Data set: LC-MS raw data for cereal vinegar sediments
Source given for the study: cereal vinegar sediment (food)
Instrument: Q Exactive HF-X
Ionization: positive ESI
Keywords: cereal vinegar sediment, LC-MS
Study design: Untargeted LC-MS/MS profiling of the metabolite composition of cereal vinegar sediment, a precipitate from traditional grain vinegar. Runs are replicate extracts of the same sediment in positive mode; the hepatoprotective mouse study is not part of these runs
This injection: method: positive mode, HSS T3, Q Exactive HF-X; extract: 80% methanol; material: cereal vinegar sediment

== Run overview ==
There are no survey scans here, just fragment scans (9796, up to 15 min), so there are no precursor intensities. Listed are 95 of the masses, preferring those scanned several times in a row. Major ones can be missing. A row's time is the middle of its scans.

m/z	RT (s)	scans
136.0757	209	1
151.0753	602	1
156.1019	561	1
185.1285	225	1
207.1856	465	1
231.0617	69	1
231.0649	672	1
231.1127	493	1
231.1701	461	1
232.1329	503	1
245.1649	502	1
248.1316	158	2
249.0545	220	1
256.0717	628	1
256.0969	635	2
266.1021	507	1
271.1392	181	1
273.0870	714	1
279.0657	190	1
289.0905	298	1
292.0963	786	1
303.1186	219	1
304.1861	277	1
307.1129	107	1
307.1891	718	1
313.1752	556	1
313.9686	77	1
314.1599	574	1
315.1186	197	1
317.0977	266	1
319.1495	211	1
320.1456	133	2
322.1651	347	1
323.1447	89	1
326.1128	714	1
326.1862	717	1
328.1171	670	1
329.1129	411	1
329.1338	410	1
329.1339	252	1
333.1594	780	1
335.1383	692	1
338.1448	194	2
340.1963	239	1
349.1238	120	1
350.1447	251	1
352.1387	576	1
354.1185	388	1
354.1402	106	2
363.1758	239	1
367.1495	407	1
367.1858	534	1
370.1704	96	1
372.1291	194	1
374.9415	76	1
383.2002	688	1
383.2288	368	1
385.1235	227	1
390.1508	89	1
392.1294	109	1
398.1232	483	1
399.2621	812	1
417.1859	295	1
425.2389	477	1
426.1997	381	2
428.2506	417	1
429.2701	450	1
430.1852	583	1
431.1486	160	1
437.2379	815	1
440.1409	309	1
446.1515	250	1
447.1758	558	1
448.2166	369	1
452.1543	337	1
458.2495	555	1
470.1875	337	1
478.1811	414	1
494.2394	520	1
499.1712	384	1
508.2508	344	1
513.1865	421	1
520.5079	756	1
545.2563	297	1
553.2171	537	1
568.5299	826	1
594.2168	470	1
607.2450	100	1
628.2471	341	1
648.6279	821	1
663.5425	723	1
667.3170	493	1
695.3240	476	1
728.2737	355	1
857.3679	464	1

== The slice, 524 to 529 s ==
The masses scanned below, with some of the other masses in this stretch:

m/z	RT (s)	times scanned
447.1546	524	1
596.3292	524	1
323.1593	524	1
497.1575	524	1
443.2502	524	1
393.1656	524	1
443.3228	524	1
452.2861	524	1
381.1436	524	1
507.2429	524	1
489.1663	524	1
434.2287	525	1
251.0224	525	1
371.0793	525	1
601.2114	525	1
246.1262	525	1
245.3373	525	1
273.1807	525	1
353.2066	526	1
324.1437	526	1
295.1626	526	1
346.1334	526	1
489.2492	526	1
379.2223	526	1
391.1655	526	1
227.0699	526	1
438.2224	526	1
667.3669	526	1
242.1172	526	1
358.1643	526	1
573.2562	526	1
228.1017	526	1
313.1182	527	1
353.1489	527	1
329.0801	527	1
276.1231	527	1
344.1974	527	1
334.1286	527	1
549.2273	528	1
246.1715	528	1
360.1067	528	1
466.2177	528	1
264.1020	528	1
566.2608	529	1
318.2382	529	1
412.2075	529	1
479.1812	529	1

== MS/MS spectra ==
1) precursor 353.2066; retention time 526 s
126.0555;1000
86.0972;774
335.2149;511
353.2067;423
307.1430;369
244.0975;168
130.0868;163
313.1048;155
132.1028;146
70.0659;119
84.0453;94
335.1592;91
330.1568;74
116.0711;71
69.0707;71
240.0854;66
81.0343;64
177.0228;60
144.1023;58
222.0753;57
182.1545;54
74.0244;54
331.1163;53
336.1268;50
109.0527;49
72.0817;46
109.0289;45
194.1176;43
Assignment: Fragments: 126.0555 C6H8NO2+, 86.0972 C5H12N+. Best ion formula, uncertain: C18H29N2O5+.

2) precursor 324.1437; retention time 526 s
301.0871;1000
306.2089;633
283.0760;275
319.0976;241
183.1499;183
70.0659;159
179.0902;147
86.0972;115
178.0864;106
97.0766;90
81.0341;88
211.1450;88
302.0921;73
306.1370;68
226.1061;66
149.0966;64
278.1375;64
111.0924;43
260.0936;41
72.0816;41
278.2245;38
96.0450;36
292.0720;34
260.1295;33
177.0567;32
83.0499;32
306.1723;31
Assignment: Losses from the precursor: C6H10O4 to 178.0864. Small ions: 149.0966 C10H13O+, 97.0766 C5H9N2+, 86.0972 C5H12N+, 81.0341 C5H5O+, 70.0659 C4H8N+. Often a marker: 70.0659 (proline immonium); isomers are possible. Formula: undetermined. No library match.

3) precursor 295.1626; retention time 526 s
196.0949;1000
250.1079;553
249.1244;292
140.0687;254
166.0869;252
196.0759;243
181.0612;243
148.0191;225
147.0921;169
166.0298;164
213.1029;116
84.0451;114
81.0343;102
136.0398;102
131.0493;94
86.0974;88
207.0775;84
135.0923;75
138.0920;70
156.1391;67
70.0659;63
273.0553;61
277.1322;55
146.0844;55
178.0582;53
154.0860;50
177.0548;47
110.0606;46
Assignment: Ion C13H24N2NaO4+, likely [M+Na]+ of C13H24N2O4; structure open. Class: Carboxylic acids and derivatives. This ion alone may not settle the call.

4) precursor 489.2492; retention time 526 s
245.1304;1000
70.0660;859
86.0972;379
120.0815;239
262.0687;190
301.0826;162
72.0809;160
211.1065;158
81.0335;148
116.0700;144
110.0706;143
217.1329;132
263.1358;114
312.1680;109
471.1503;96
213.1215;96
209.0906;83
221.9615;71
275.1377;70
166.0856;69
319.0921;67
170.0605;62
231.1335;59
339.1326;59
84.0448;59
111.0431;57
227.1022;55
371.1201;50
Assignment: Possibly a dimer of the ion at 245.1304. Small ions: 120.0815 C8H10N+, 86.0972 C5H12N+, 81.0335 C5H5O+, 72.0809 C4H10N+, 70.0660 C4H8N+. Often a marker: 120.0815 (phenylalanine immonium), 86.0972 (leucine or isoleucine immonium), 70.0660 (proline immonium); isomers are possible. Formula: undetermined. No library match.

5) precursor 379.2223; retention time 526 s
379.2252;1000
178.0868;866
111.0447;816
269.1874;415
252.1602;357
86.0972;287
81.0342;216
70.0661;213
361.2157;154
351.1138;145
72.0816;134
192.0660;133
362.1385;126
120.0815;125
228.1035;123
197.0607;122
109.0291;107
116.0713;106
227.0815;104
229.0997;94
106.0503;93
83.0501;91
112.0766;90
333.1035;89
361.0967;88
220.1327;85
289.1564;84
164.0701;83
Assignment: Ion formula C20H31N2O5+; adduct and structure open.

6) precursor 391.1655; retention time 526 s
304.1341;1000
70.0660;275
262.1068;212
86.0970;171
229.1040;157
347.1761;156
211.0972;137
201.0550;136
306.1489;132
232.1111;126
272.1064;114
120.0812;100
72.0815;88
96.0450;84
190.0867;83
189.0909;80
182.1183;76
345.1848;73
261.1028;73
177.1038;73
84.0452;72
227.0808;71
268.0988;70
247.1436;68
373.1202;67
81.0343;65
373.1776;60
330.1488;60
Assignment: Small ions: 120.0812 C8H10N+, 96.0450 C5H6NO+, 86.0970 C5H12N+, 72.0815 C4H10N+, 70.0660 C4H8N+. Often a marker: 86.0970 (leucine or isoleucine immonium), 70.0660 (proline immonium); isomers are possible. Formula: undetermined. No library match.

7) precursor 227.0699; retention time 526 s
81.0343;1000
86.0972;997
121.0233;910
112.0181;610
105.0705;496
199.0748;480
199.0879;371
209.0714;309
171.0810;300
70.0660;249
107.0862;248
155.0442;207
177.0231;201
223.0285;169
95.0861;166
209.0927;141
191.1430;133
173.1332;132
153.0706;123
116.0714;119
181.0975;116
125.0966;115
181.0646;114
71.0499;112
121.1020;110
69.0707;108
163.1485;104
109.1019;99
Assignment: Losses from the precursor: CH2O2 to 181.0646, C2H2O3 to 153.0706. Small ions: 107.0862 C8H11+, 105.0705 C8H9+, 86.0972 C5H12N+, 81.0343 C5H5O+, 70.0660 C4H8N+. Often a marker: 86.0972 (leucine or isoleucine immonium), 70.0660 (proline immonium); isomers are possible. Formula: undetermined. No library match.

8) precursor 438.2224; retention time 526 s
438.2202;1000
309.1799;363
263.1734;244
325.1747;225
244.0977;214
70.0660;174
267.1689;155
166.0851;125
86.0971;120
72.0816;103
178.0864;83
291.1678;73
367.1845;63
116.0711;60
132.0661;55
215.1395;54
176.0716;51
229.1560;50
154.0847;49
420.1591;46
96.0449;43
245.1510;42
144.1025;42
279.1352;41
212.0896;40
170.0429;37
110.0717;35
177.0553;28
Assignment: Small ions: 132.0661 C5H10NO3+, 116.0711 C5H10NO2+, 86.0971 C5H12N+, 72.0816 C4H10N+, 70.0660 C4H8N+. Often a marker: 86.0971 (leucine or isoleucine immonium), 70.0660 (proline immonium); isomers are possible. Formula: undetermined. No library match.

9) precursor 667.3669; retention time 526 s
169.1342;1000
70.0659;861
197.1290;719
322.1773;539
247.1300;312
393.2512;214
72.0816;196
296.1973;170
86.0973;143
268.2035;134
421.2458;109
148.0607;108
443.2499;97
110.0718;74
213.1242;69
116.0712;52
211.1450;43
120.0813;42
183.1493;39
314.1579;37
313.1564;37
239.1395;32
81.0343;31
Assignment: Small ions: 169.1342 C9H17N2O+, 110.0718 C5H8N3+, 86.0973 C5H12N+, 72.0816 C4H10N+, 70.0659 C4H8N+. Often a marker: 70.0659 (proline immonium); isomers are possible. Formula: undetermined. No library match.

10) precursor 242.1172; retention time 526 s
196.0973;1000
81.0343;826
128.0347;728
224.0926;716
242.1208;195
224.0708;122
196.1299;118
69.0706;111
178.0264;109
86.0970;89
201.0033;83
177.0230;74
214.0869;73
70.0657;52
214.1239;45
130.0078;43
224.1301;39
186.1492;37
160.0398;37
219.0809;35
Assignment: Best ion formula, uncertain: C15H16NO2+.

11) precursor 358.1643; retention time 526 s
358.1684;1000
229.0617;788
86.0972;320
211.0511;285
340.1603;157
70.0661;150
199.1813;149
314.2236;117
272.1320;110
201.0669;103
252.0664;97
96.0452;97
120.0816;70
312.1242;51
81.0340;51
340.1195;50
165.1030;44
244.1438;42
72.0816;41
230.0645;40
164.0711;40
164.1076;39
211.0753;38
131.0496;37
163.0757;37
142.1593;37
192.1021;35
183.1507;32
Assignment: Best ion formula, uncertain: C20H24NO5+. This ion alone may not settle the call. Some main peaks are unassigned, so the spectrum may be mixed.

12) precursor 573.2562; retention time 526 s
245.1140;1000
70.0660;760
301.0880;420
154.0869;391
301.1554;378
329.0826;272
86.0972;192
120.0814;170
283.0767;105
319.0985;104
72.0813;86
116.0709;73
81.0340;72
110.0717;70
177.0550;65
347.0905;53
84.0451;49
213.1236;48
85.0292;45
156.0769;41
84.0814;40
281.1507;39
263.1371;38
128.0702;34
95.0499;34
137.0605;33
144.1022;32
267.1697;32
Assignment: Small ions: 154.0869 C8H12NO2+, 120.0814 C8H10N+, 86.0972 C5H12N+, 72.0813 C4H10N+, 70.0660 C4H8N+. Often a marker: 120.0814 (phenylalanine immonium), 86.0972 (leucine or isoleucine immonium), 70.0660 (proline immonium); isomers are possible. Formula: undetermined. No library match.

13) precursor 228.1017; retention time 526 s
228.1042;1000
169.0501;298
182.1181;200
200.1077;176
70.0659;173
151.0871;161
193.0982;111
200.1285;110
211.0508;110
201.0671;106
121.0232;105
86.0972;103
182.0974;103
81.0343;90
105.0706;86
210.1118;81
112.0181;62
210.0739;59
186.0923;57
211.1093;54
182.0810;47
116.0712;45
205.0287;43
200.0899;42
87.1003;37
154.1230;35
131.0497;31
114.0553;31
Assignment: Losses from the precursor: CO to 200.1077, C2H2O to 186.0923, CH2O2 to 182.0974. Peaks explained: 200.1077 C13H14NO+, 70.0659 C4H8N+. Best ion formula, uncertain: C14H14NO2+.

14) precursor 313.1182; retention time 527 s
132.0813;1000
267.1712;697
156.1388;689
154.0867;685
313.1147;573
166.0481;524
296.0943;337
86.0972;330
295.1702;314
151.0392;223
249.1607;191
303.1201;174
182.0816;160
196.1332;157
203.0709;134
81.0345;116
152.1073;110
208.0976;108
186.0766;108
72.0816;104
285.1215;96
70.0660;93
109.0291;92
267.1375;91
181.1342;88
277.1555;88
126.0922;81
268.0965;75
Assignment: Losses from the precursor: NH3 to 296.0943. Small ions: 156.1388 C9H18NO+, 154.0867 C8H12NO2+, 132.0813 C9H10N+, 86.0972 C5H12N+, 81.0345 C5H5O+. Often a marker: 86.0972 (leucine or isoleucine immonium); isomers are possible. Formula: undetermined. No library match.

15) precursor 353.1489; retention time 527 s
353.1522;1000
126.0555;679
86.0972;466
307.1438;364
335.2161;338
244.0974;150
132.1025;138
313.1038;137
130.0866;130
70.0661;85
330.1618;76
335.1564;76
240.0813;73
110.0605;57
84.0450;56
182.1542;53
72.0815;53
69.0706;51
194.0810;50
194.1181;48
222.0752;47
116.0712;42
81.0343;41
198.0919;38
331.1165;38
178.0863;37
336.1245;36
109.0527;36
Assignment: Losses from the precursor: CH2O2 to 307.1438. Best ion formula, uncertain: C20H21N2O4+. A better scan would help confirm this.

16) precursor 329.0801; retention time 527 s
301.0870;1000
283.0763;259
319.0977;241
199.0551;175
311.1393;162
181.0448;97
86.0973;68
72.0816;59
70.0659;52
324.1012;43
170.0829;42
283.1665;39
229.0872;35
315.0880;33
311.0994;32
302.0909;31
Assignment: Losses from the precursor: CO to 301.0870, CH2O2 to 283.0763. Tentative formulas, best first: C13H17N2O6S+, score 0.64. The first would be C13H16N2O6S as [M+H]+. Assuming C13H17N2O6S+: assigned product ions: 301.0870 C12H17N2O5S+, 283.0763 C12H15N2O4S+, 199.0551 C8H11N2O2S+, 181.0448 C8H9N2OS+, 86.0973 C5H12N+, 72.0816 C4H10N+. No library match.

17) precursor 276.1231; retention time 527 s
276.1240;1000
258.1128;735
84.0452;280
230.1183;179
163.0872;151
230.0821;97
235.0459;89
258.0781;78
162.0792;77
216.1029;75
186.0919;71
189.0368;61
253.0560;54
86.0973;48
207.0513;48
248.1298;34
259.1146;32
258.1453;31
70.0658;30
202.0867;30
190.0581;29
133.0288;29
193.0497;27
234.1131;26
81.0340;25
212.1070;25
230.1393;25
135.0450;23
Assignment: Losses from the precursor: H2O to 258.1128, CH2O2 to 230.1183, C2H6O to 230.0821, C2H4O2 to 216.1029. Assigned ions: 258.1128 C15H16NO3+, 230.1183 C14H16NO2+, 230.0821 C13H12NO3+, 84.0452 C4H6NO+. Best ion formula, uncertain: C15H18NO4+.

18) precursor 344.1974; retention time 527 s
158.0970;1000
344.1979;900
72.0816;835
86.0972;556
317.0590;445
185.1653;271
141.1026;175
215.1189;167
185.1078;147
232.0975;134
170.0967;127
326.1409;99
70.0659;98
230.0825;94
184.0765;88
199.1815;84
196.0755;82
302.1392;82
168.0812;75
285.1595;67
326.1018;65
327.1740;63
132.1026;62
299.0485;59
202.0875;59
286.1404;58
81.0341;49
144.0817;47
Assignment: Small ions: 170.0967 C12H12N+, 158.0970 C11H12N+, 141.1026 C7H13N2O+, 86.0972 C5H12N+, 72.0816 C4H10N+. Often a marker: 86.0972 (leucine or isoleucine immonium); isomers are possible. Tentative formulas, best first: C19H26N3O3+, score 0.64. The first would be C19H25N3O3 as [M+H]+. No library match.

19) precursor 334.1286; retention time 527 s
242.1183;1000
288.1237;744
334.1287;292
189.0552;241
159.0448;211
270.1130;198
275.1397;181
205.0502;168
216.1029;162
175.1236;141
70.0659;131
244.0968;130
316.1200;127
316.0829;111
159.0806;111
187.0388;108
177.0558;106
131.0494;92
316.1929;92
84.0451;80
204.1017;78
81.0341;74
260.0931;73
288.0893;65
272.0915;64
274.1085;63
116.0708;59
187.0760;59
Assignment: Losses from the precursor: H2O to 316.1200, CH2O2 to 288.1237, CH2O2 + H2O to 270.1130. Peaks explained: 288.1237 C16H18NO4+, 270.1130 C16H16NO3+, 242.1183 C15H16NO2+, 205.0502 C11H9O4+, 189.0552 C11H9O3+, 159.0448 C10H7O2+. Ion C17H20NO6+, likely [M+H]+ of C17H19NO6; structure open. Class: Carboxylic acids and derivatives.

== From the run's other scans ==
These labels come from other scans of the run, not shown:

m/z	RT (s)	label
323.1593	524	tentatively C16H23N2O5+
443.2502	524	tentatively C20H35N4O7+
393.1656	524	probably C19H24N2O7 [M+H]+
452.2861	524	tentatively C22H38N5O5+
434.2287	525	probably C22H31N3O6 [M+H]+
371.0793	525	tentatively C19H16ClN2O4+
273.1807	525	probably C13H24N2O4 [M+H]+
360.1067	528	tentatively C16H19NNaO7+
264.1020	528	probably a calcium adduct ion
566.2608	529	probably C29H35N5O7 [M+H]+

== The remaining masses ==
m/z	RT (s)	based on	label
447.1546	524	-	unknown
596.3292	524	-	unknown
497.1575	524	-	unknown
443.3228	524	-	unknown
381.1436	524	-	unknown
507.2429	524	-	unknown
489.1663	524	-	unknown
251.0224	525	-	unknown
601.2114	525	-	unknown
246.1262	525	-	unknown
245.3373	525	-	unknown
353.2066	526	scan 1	tentatively C18H29N2O5+
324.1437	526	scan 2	unknown
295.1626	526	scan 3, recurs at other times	probably C13H24N2O4 [M+Na]+ (perhaps background, or a peak's tail)
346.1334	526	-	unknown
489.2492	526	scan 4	unknown
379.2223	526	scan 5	C20H31N2O5+
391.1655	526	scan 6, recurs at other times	unknown (perhaps background, or a peak's tail)
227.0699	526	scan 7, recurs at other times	unknown (perhaps background, or a peak's tail)
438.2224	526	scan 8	unknown
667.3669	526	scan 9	unknown
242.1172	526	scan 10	tentatively C15H16NO2+
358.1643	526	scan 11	tentatively C20H24NO5+ (the spectrum may be mixed)
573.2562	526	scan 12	unknown
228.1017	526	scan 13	tentatively C14H14NO2+
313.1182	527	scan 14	unknown
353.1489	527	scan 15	tentatively C20H21N2O4+
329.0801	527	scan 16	unknown
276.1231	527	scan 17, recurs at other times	tentatively C15H18NO4+ (perhaps background, or a peak's tail)
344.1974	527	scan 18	unknown
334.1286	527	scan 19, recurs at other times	probably C17H19NO6 [M+H]+ (perhaps background, or a peak's tail)
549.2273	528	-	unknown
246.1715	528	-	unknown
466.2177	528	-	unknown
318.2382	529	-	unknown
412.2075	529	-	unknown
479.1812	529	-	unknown